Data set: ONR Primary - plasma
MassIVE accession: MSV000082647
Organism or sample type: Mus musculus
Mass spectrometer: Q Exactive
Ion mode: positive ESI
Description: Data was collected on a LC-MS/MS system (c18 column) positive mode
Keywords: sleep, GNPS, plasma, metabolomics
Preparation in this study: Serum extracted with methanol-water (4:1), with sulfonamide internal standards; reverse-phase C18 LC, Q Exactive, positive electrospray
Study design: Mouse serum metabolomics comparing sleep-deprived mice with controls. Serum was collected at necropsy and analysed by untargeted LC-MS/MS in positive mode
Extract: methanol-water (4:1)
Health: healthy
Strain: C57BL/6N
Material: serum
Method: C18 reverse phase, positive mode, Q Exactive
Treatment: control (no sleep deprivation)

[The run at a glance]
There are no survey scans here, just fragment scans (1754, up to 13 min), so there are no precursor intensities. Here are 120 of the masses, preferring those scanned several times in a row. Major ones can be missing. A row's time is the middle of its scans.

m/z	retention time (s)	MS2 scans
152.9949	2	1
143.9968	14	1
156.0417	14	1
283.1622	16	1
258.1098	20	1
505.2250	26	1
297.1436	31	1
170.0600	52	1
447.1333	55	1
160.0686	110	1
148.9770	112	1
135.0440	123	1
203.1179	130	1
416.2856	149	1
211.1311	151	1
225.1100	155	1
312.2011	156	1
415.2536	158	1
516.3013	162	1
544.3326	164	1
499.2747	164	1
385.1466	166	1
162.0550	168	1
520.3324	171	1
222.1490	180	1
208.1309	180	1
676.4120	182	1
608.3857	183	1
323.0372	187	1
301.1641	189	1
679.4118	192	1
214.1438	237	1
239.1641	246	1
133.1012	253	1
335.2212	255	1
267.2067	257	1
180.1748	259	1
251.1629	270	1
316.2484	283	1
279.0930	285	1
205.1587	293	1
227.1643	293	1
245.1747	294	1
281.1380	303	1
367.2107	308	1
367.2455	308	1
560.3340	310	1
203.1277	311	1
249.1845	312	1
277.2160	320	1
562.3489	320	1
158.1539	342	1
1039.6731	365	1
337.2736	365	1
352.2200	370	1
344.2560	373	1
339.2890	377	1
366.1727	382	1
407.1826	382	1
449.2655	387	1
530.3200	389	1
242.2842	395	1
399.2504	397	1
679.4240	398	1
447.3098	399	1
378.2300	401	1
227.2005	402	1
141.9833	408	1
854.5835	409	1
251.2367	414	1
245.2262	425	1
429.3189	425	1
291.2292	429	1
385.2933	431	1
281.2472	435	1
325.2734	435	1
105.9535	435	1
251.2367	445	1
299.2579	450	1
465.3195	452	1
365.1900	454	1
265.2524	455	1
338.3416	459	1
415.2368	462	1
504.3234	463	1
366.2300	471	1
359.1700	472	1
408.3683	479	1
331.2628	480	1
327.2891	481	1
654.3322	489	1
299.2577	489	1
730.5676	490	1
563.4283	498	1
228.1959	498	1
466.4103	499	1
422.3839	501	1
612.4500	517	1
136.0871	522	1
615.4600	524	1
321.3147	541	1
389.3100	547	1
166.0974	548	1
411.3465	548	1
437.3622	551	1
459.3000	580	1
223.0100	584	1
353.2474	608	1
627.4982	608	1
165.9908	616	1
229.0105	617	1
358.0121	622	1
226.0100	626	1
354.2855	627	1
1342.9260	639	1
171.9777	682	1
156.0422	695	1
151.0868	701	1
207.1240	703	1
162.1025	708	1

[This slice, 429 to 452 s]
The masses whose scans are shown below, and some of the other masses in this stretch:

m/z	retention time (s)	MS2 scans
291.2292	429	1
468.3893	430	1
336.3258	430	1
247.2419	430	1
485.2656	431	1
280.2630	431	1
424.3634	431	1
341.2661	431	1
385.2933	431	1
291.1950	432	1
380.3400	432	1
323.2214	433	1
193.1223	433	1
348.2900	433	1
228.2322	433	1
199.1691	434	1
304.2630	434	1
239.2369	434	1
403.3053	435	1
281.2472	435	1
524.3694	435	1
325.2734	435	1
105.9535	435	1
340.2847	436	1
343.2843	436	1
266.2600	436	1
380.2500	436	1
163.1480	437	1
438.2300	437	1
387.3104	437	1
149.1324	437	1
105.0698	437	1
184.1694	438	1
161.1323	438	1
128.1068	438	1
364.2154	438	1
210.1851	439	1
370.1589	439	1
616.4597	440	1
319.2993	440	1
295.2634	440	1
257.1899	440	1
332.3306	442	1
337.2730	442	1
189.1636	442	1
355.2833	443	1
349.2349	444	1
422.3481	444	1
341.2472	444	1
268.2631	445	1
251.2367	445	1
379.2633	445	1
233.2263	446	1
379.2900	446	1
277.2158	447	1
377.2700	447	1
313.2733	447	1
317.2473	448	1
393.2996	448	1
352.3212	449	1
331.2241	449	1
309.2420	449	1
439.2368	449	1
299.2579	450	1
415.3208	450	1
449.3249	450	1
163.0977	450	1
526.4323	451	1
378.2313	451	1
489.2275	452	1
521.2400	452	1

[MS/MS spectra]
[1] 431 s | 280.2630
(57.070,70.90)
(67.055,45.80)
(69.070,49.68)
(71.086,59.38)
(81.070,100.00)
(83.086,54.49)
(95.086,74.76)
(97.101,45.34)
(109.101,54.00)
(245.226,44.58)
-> The ion is C18H34NO+. (p = 1.00). Class: Fatty Acyls.
Peak assignments: 57.070: C4H9+; 67.055: C5H7+; 69.070: C5H9+; 71.086: C5H11+; 81.070: C6H9+; 83.086: C6H11+; 95.086: C7H11+; 97.101: C7H13+; 109.101: C8H13+; 245.226: C18H29+

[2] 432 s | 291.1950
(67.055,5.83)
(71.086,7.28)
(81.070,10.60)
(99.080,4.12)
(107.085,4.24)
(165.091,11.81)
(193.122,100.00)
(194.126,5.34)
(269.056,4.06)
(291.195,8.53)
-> The ion is C18H27O3+. (p = 0.99).
Peak assignments: 67.055: C5H7+; 71.086: C5H11+; 81.070: C6H9+; 99.080: C6H11O+; 107.085: C8H11+; 165.091: C10H13O2+; 193.122: C12H17O2+; 291.195: C18H27O3+ precursor

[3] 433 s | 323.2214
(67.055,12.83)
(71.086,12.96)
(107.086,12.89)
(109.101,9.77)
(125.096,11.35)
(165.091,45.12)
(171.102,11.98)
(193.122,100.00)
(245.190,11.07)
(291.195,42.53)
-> The ion is C19H31O4+. (p = 1.00).
Peak assignments: 67.055: C5H7+; 71.086: C5H11+; 107.086: C8H11+; 109.101: C8H13+; 125.096: C8H13O+; 165.091: C10H13O2+; 171.102: C9H15O3+; 193.122: C12H17O2+; 245.190: C17H25O+; 291.195: C18H27O3+

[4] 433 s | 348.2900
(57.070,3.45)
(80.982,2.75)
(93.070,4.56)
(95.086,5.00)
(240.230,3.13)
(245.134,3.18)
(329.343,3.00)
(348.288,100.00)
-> Tentative composition C22H38NO2+. (p = 0.90).
Peak assignments: 57.070: C4H9+; 93.070: C7H9+; 95.086: C7H11+; 348.288: C22H38NO2+ precursor

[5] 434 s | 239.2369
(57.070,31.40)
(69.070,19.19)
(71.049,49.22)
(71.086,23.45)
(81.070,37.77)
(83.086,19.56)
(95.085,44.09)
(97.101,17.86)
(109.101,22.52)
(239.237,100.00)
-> The ion is C16H31O+. (p = 1.00). Class: Fatty Acyls.
Peak assignments: 57.070: C4H9+; 69.070: C5H9+; 71.049: C4H7O+; 71.086: C5H11+; 81.070: C6H9+; 83.086: C6H11+; 95.085: C7H11+; 97.101: C7H13+; 109.101: C8H13+; 239.237: C16H31O+ precursor

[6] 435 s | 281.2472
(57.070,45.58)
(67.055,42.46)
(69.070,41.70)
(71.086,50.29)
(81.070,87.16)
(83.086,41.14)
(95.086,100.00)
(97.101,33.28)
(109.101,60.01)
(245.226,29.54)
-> The ion is C18H33O2+. (p = 1.00).
Peak assignments: 57.070: C4H9+; 67.055: C5H7+; 69.070: C5H9+; 71.086: C5H11+; 81.070: C6H9+; 83.086: C6H11+; 95.086: C7H11+; 97.101: C7H13+; 109.101: C8H13+; 245.226: C18H29+

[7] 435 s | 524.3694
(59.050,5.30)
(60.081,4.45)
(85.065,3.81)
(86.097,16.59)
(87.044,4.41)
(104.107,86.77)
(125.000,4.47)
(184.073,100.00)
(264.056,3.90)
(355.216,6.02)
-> Fragments are those of a lysophosphatidylcholine. Mass fits LPC 18:0, C26H54NO7P, as [M+H]+.
Peak assignments: 59.050: C3H7O+; 60.081: C3H10N+; 86.097: C5H12N+; 87.044: C4H7O2+; 104.107: C5H14NO+; 125.000: C2H6O4P+; 184.073: C5H15NO4P+

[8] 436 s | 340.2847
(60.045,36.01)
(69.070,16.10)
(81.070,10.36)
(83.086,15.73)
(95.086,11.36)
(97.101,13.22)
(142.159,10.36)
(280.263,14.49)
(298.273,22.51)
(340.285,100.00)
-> Likely formula C20H37NO3 ([M+H]+, ion C20H38NO3+). (p = 0.80).
Peak assignments: 60.045: C2H6NO+; 69.070: C5H9+; 81.070: C6H9+; 83.086: C6H11+; 95.086: C7H11+; 97.101: C7H13+; 142.159: C9H20N+; 280.263: C18H34NO+; 298.273: C18H36NO2+; 340.285: C20H38NO3+ precursor

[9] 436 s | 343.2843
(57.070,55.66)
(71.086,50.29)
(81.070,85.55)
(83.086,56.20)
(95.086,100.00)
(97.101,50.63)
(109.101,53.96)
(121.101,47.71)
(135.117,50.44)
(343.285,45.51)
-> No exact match. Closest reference: 16-hydroxypalmitic acid, O=C(O)CCCCCCCCCCCCCCCO ([M+H]+ 273.2424), shifted by +70.0419 (+C4H6O). That gives C20H38O4 ([M+H]+). Treat the relationship as a lead only.
Peak assignments: 57.070: C4H9+; 71.086: C5H11+; 81.070: C6H9+; 83.086: C6H11+; 95.086: C7H11+; 97.101: C7H13+; 109.101: C8H13+; 121.101: C9H13+; 135.117: C10H15+; 343.285: C20H39O4+ precursor

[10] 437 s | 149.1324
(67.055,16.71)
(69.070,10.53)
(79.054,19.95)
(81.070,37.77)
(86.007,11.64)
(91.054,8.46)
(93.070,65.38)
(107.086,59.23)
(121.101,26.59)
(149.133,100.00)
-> The ion is C11H17+. Possibly formed in the source. (p = 1.00).
Peak assignments: 67.055: C5H7+; 69.070: C5H9+; 79.054: C6H7+; 81.070: C6H9+; 91.054: C7H7+; 93.070: C7H9+; 107.086: C8H11+; 121.101: C9H13+; 149.133: C11H17+ precursor

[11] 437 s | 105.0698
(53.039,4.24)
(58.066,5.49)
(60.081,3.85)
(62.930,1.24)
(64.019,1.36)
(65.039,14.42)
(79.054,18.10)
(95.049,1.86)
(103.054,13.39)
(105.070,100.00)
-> The ion is C8H9+. (p = 1.00).
Peak assignments: 53.039: C4H5+; 65.039: C5H5+; 79.054: C6H7+; 105.070: C8H9+ precursor

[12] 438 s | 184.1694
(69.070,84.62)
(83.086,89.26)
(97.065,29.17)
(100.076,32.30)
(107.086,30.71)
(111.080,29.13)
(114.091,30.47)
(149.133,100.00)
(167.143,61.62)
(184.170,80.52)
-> The ion is C11H22NO+. (p = 0.99).
Possible structures for C11H23NO2 [M+H-H2O]+ (probability): 0.23 3-hydroxyundecanamide, CCCCCCCCC(O)CC(N)=O; 0.77 something else
Peak assignments: 69.070: C5H9+; 83.086: C6H11+; 97.065: C6H9O+; 100.076: C5H10NO+; 107.086: C8H11+; 111.080: C7H11O+; 114.091: C6H12NO+; 149.133: C11H17+; 167.143: C11H19O+; 184.170: C11H22NO+ precursor

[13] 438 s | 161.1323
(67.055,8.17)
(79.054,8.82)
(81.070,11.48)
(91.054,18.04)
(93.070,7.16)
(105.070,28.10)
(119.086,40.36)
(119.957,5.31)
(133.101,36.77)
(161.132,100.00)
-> The ion is C12H17+. Possibly formed in the source. (p = 0.99).
Peak assignments: 67.055: C5H7+; 79.054: C6H7+; 81.070: C6H9+; 91.054: C7H7+; 93.070: C7H9+; 105.070: C8H9+; 119.086: C9H11+; 133.101: C10H13+; 161.132: C12H17+ precursor

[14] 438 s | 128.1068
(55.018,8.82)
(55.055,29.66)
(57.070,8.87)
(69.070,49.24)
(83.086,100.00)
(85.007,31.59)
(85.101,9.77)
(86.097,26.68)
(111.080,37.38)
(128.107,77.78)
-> The ion is C7H14NO+. (p = 0.97).
Peak assignments: 55.018: C3H3O+; 55.055: C4H7+; 57.070: C4H9+; 69.070: C5H9+; 83.086: C6H11+; 85.101: C6H13+; 86.097: C5H12N+; 111.080: C7H11O+; 128.107: C7H14NO+ precursor

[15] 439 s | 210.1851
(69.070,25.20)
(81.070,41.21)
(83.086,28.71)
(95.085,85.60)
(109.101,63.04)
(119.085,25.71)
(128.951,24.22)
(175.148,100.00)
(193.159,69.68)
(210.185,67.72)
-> The ion is C13H24NO+. (p = 0.96).
Peak assignments: 69.070: C5H9+; 81.070: C6H9+; 83.086: C6H11+; 95.085: C7H11+; 109.101: C8H13+; 175.148: C13H19+; 193.159: C13H21O+; 210.185: C13H24NO+ precursor

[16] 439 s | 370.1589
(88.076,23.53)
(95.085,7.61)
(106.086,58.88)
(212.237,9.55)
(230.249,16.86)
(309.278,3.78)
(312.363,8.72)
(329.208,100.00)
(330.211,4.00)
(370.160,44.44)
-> Fragments with one fitting formula: 106.086 C4H12NO2+, 95.085 C7H11+, 88.076 C4H10NO+.

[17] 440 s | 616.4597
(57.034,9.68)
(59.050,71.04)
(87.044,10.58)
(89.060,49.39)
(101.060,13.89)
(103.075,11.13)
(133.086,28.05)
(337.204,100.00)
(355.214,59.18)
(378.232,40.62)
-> Fragments with one fitting formula: 103.075 C5H11O2+, 101.060 C5H9O2+, 89.060 C4H9O2+, 87.044 C4H7O2+, 59.050 C3H7O+, 57.034 C3H5O+.

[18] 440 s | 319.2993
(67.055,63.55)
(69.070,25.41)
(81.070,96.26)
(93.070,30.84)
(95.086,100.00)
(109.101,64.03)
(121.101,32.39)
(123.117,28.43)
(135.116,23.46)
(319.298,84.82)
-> The ion is C22H39O+. (p = 1.00).
Peak assignments: 67.055: C5H7+; 69.070: C5H9+; 81.070: C6H9+; 93.070: C7H9+; 95.086: C7H11+; 109.101: C8H13+; 121.101: C9H13+; 123.117: C9H15+; 135.116: C10H15+; 319.298: C22H39O+ precursor

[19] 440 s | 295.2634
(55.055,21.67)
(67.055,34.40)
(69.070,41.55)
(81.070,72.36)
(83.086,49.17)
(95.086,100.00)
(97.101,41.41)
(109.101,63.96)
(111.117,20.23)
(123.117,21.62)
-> The ion is C19H35O2+. (p = 1.00). Class: Fatty Acyls.
Peak assignments: 55.055: C4H7+; 67.055: C5H7+; 69.070: C5H9+; 81.070: C6H9+; 83.086: C6H11+; 95.086: C7H11+; 97.101: C7H13+; 109.101: C8H13+; 111.117: C8H15+; 123.117: C9H15+

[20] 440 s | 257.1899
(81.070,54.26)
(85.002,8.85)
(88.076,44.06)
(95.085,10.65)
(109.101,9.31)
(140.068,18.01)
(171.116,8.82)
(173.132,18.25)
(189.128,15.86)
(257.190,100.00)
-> The ion is C18H25O+. (p = 0.99).
Peak assignments: 81.070: C6H9+; 95.085: C7H11+; 109.101: C8H13+; 171.116: C13H15+; 173.132: C13H17+; 189.128: C13H17O+; 257.190: C18H25O+ precursor

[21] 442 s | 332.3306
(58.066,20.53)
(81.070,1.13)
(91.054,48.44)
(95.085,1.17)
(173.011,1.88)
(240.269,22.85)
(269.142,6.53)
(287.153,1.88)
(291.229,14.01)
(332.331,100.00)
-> [M]+ of C23H42N: Benzyl-dimethyl-tetradecylammonium, CCCCCCCCCCCCCC[N+](C)(C)Cc1ccccc1, or an isomer much like it. (p = 0.93). Class: Benzene and substituted derivatives.
Possible structures for C23H42N [M]+ (probability): 0.46 Benzyl-dimethyl-tetradecylammonium, CCCCCCCCCCCCCC[N+](C)(C)Cc1ccccc1; 0.54 something else
Peak assignments: 58.066: C3H8N+; 91.054: C7H7+; 240.269: C16H34N+; 332.331: C23H42N+ precursor

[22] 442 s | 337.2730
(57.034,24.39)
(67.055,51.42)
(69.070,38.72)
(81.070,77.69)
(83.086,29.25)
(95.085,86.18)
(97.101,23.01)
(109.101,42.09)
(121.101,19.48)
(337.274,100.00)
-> The ion is C21H37O3+. (p = 1.00).
Peak assignments: 57.034: C3H5O+; 67.055: C5H7+; 69.070: C5H9+; 81.070: C6H9+; 83.086: C6H11+; 95.085: C7H11+; 97.101: C7H13+; 109.101: C8H13+; 121.101: C9H13+; 337.274: C21H37O3+ precursor

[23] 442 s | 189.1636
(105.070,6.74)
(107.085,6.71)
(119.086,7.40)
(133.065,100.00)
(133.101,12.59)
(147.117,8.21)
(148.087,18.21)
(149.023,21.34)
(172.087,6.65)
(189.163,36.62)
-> The ion is C14H21+. A better scan would help confirm this. Some main peaks are unassigned, so the spectrum may be mixed.

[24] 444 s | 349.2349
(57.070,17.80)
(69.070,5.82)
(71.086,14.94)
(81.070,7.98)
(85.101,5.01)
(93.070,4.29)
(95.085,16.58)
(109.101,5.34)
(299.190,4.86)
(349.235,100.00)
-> Tentative composition C19H34NaO4+. (p = 0.56).
Peak assignments: 57.070: C4H9+; 69.070: C5H9+; 71.086: C5H11+; 81.070: C6H9+; 85.101: C6H13+; 93.070: C7H9+; 95.085: C7H11+; 109.101: C8H13+; 349.235: C19H34NaO4+ precursor

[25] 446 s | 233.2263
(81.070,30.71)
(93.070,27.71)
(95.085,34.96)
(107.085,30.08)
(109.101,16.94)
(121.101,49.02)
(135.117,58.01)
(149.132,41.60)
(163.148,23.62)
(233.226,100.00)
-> The ion is C17H29+. (p = 1.00).
Peak assignments: 81.070: C6H9+; 93.070: C7H9+; 95.085: C7H11+; 107.085: C8H11+; 109.101: C8H13+; 121.101: C9H13+; 135.117: C10H15+; 149.132: C11H17+; 163.148: C12H19+; 233.226: C17H29+ precursor

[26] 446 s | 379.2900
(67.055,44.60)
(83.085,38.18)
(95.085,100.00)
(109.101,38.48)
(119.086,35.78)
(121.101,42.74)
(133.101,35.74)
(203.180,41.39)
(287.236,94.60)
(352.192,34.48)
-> Fragments with one fitting formula: 133.101 C10H13+, 121.101 C9H13+, 119.086 C9H11+, 109.101 C8H13+, 95.085 C7H11+, 83.085 C6H11+, 67.055 C5H7+.

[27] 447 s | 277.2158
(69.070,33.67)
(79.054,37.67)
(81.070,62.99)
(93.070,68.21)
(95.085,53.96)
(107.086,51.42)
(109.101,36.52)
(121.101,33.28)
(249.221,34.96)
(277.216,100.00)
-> The ion is C18H29O2+. (p = 1.00).
Peak assignments: 69.070: C5H9+; 79.054: C6H7+; 81.070: C6H9+; 93.070: C7H9+; 95.085: C7H11+; 107.086: C8H11+; 109.101: C8H13+; 121.101: C9H13+; 249.221: C17H29O+; 277.216: C18H29O2+ precursor

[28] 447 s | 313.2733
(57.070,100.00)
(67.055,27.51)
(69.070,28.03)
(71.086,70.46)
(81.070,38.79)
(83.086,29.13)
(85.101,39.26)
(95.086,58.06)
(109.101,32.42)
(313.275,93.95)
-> The ion is C19H37O3+. (p = 1.00). Class: Glycerolipids.
Peak assignments: 57.070: C4H9+; 67.055: C5H7+; 69.070: C5H9+; 71.086: C5H11+; 81.070: C6H9+; 83.086: C6H11+; 85.101: C6H13+; 95.086: C7H11+; 109.101: C8H13+; 313.275: C19H37O3+ precursor

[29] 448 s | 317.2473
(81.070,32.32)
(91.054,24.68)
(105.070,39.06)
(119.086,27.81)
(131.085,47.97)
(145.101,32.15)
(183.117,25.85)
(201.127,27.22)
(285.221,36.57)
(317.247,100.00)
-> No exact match. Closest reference: FA 20:4;O ([M+H-H2O]+ 303.2319), shifted by +14.0157 (+CH2). That gives C21H33O2+. Probably one more CH2 (methylated form or homolog); the site is not known. The formula is firmer than the structure.
Peak assignments: 81.070: C6H9+; 91.054: C7H7+; 105.070: C8H9+; 119.086: C9H11+; 131.085: C10H11+; 145.101: C11H13+; 201.127: C14H17O+; 285.221: C20H29O+; 317.247: C21H33O2+ precursor

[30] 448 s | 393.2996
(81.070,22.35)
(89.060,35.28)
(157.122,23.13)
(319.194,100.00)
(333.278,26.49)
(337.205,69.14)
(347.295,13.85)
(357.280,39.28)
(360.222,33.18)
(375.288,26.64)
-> Tentative composition C24H41O4+.

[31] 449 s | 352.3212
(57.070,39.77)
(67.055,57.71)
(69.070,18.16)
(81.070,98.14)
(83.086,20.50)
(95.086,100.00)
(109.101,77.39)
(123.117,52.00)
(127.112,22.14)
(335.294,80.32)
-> Likely formula C22H38O2 ([M+NH4]+, ion C22H42NO2+). (p = 0.92). Class: Fatty Acyls.
Peak assignments: 57.070: C4H9+; 67.055: C5H7+; 69.070: C5H9+; 81.070: C6H9+; 83.086: C6H11+; 95.086: C7H11+; 109.101: C8H13+; 123.117: C9H15+; 127.112: C8H15O+; 335.294: C22H39O2+

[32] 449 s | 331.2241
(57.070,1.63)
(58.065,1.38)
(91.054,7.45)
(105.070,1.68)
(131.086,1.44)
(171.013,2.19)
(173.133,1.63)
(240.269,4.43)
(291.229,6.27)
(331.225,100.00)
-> The ion is C19H32NaO3+. Another ion of the same compound would help confirm this. (p = 0.97).
Peak assignments: 57.070: C4H9+; 91.054: C7H7+; 105.070: C8H9+; 131.086: C10H11+; 173.133: C13H17+; 331.225: C19H32NaO3+ precursor

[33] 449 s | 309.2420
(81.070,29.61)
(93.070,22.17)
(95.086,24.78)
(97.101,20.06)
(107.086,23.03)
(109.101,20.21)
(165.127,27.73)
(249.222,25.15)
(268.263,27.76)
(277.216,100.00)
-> The ion is C19H33O3+. (p = 1.00).
Peak assignments: 81.070: C6H9+; 93.070: C7H9+; 95.086: C7H11+; 97.101: C7H13+; 107.086: C8H11+; 109.101: C8H13+; 165.127: C11H17O+; 249.222: C17H29O+; 277.216: C18H29O2+

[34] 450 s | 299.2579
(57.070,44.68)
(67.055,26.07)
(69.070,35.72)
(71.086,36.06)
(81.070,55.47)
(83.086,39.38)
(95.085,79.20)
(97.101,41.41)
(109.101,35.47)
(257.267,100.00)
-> The ion is C18H35O3+. (p = 1.00).
Possible structures (probability): 0.11 FA 18:1+1O, CCCCCCCCC1OC1CCCCCCCC(=O)O as [M+H]+; 0.04 6,7-dihydroxyoctadecanoic acid, CCCCCCCCCCCC(O)C(O)CCCCC(=O)O as [M+H-H2O]+; 0.04 2,12-dihydroxyoctadecanoic acid, CCCCCCC(O)CCCCCCCCCC(O)C(=O)O as [M+H-H2O]+; 0.81 something else
Peak assignments: 57.070: C4H9+; 67.055: C5H7+; 69.070: C5H9+; 71.086: C5H11+; 81.070: C6H9+; 83.086: C6H11+; 95.085: C7H11+; 97.101: C7H13+; 109.101: C8H13+

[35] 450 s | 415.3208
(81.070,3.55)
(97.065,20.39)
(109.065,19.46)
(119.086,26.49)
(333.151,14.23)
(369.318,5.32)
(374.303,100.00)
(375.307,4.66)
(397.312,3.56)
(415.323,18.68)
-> Tentative composition C27H43O3+. Some main peaks are unassigned, so the spectrum may be mixed.

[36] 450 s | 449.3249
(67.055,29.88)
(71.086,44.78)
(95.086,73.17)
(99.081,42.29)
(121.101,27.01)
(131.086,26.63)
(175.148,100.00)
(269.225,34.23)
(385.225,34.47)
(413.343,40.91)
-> Fragments with one fitting formula: 131.086 C10H11+, 121.101 C9H13+, 99.081 C6H11O+, 95.086 C7H11+, 71.086 C5H11+, 67.055 C5H7+. Formula candidates: C27H45O5+ 0.38.

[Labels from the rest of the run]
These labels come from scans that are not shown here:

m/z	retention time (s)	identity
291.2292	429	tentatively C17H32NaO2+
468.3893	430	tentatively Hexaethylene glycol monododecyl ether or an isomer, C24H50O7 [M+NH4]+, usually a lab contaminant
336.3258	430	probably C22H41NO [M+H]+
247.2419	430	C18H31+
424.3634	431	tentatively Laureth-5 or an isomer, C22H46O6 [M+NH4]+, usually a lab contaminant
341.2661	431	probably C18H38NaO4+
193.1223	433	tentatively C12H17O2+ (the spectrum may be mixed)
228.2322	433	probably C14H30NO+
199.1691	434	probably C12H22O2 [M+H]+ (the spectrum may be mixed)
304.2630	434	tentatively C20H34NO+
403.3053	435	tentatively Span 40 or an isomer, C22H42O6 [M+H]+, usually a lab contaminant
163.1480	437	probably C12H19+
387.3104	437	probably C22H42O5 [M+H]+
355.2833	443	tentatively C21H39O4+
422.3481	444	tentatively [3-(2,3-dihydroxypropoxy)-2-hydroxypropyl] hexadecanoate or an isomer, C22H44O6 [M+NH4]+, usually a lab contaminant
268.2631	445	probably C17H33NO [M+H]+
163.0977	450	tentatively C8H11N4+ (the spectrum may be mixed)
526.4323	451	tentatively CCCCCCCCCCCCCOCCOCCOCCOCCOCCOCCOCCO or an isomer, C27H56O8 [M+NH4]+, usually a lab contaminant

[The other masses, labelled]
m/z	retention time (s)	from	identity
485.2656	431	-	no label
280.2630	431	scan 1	C18H34NO+
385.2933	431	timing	probably [M+H-H2O]+ of the molecule that gives 403.3053 (tentatively Span 40 or an isomer), usually a lab contaminant
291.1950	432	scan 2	C18H27O3+
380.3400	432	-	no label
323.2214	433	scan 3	C19H31O4+
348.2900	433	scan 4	tentatively C22H38NO2+
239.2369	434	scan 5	C16H31O+
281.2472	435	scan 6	C18H33O2+
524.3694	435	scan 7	LPC 18:0, C26H54NO7P [M+H]+
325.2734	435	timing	probably [M+H-H2O]+ of the molecule that gives 343.2843 (C20H38O4)
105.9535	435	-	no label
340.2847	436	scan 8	probably C20H37NO3 [M+H]+
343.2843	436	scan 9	probably C20H38O4 [M+H]+
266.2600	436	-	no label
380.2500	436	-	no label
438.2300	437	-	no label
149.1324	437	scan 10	C11H17+
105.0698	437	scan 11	C8H9+
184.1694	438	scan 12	C11H22NO+
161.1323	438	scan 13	C12H17+
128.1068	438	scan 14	C7H14NO+
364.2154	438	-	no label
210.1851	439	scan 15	C13H24NO+
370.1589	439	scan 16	no label
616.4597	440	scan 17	no label
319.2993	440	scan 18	C22H39O+
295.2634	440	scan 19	C19H35O2+
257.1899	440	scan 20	C18H25O+
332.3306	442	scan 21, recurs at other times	Benzyl-dimethyl-tetradecylammonium or an isomer, C23H42N [M]+, usually a lab contaminant (perhaps background, or a peak's tail)
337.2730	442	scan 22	C21H37O3+
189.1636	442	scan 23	probably C14H21+ (the spectrum may be mixed)
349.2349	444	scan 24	tentatively C19H34NaO4+
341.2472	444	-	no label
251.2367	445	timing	probably [M+H-NH3]+ of the molecule that gives 268.2631 (C17H33NO)
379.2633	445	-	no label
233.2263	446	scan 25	C17H29+
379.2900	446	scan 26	no label
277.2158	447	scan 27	C18H29O2+
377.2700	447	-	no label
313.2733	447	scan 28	C19H37O3+
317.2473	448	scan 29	C21H33O2+
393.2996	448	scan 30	tentatively C24H41O4+
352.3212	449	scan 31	probably C22H38O2 [M+NH4]+
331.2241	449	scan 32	probably C19H32NaO3+
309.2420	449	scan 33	C19H33O3+
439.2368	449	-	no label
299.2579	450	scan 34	C18H35O3+
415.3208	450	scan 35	tentatively C27H43O3+ (the spectrum may be mixed)
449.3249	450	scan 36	no label
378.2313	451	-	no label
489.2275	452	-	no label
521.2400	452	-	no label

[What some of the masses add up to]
- At 435 s, 2 masses probably come from one molecule, tentatively Span 40 or an isomer (C22H42O6), usually a lab contaminant: 403.3053 [M+H]+ and 385.2933 [M+H-H2O]+.
- At 436 s, 2 masses probably come from one molecule, C20H38O4: 343.2843 [M+H]+ and 325.2734 [M+H-H2O]+.
- At 445 s, 2 masses probably come from one molecule, C17H33NO: 268.2631 [M+H]+ and 251.2367 [M+H-NH3]+.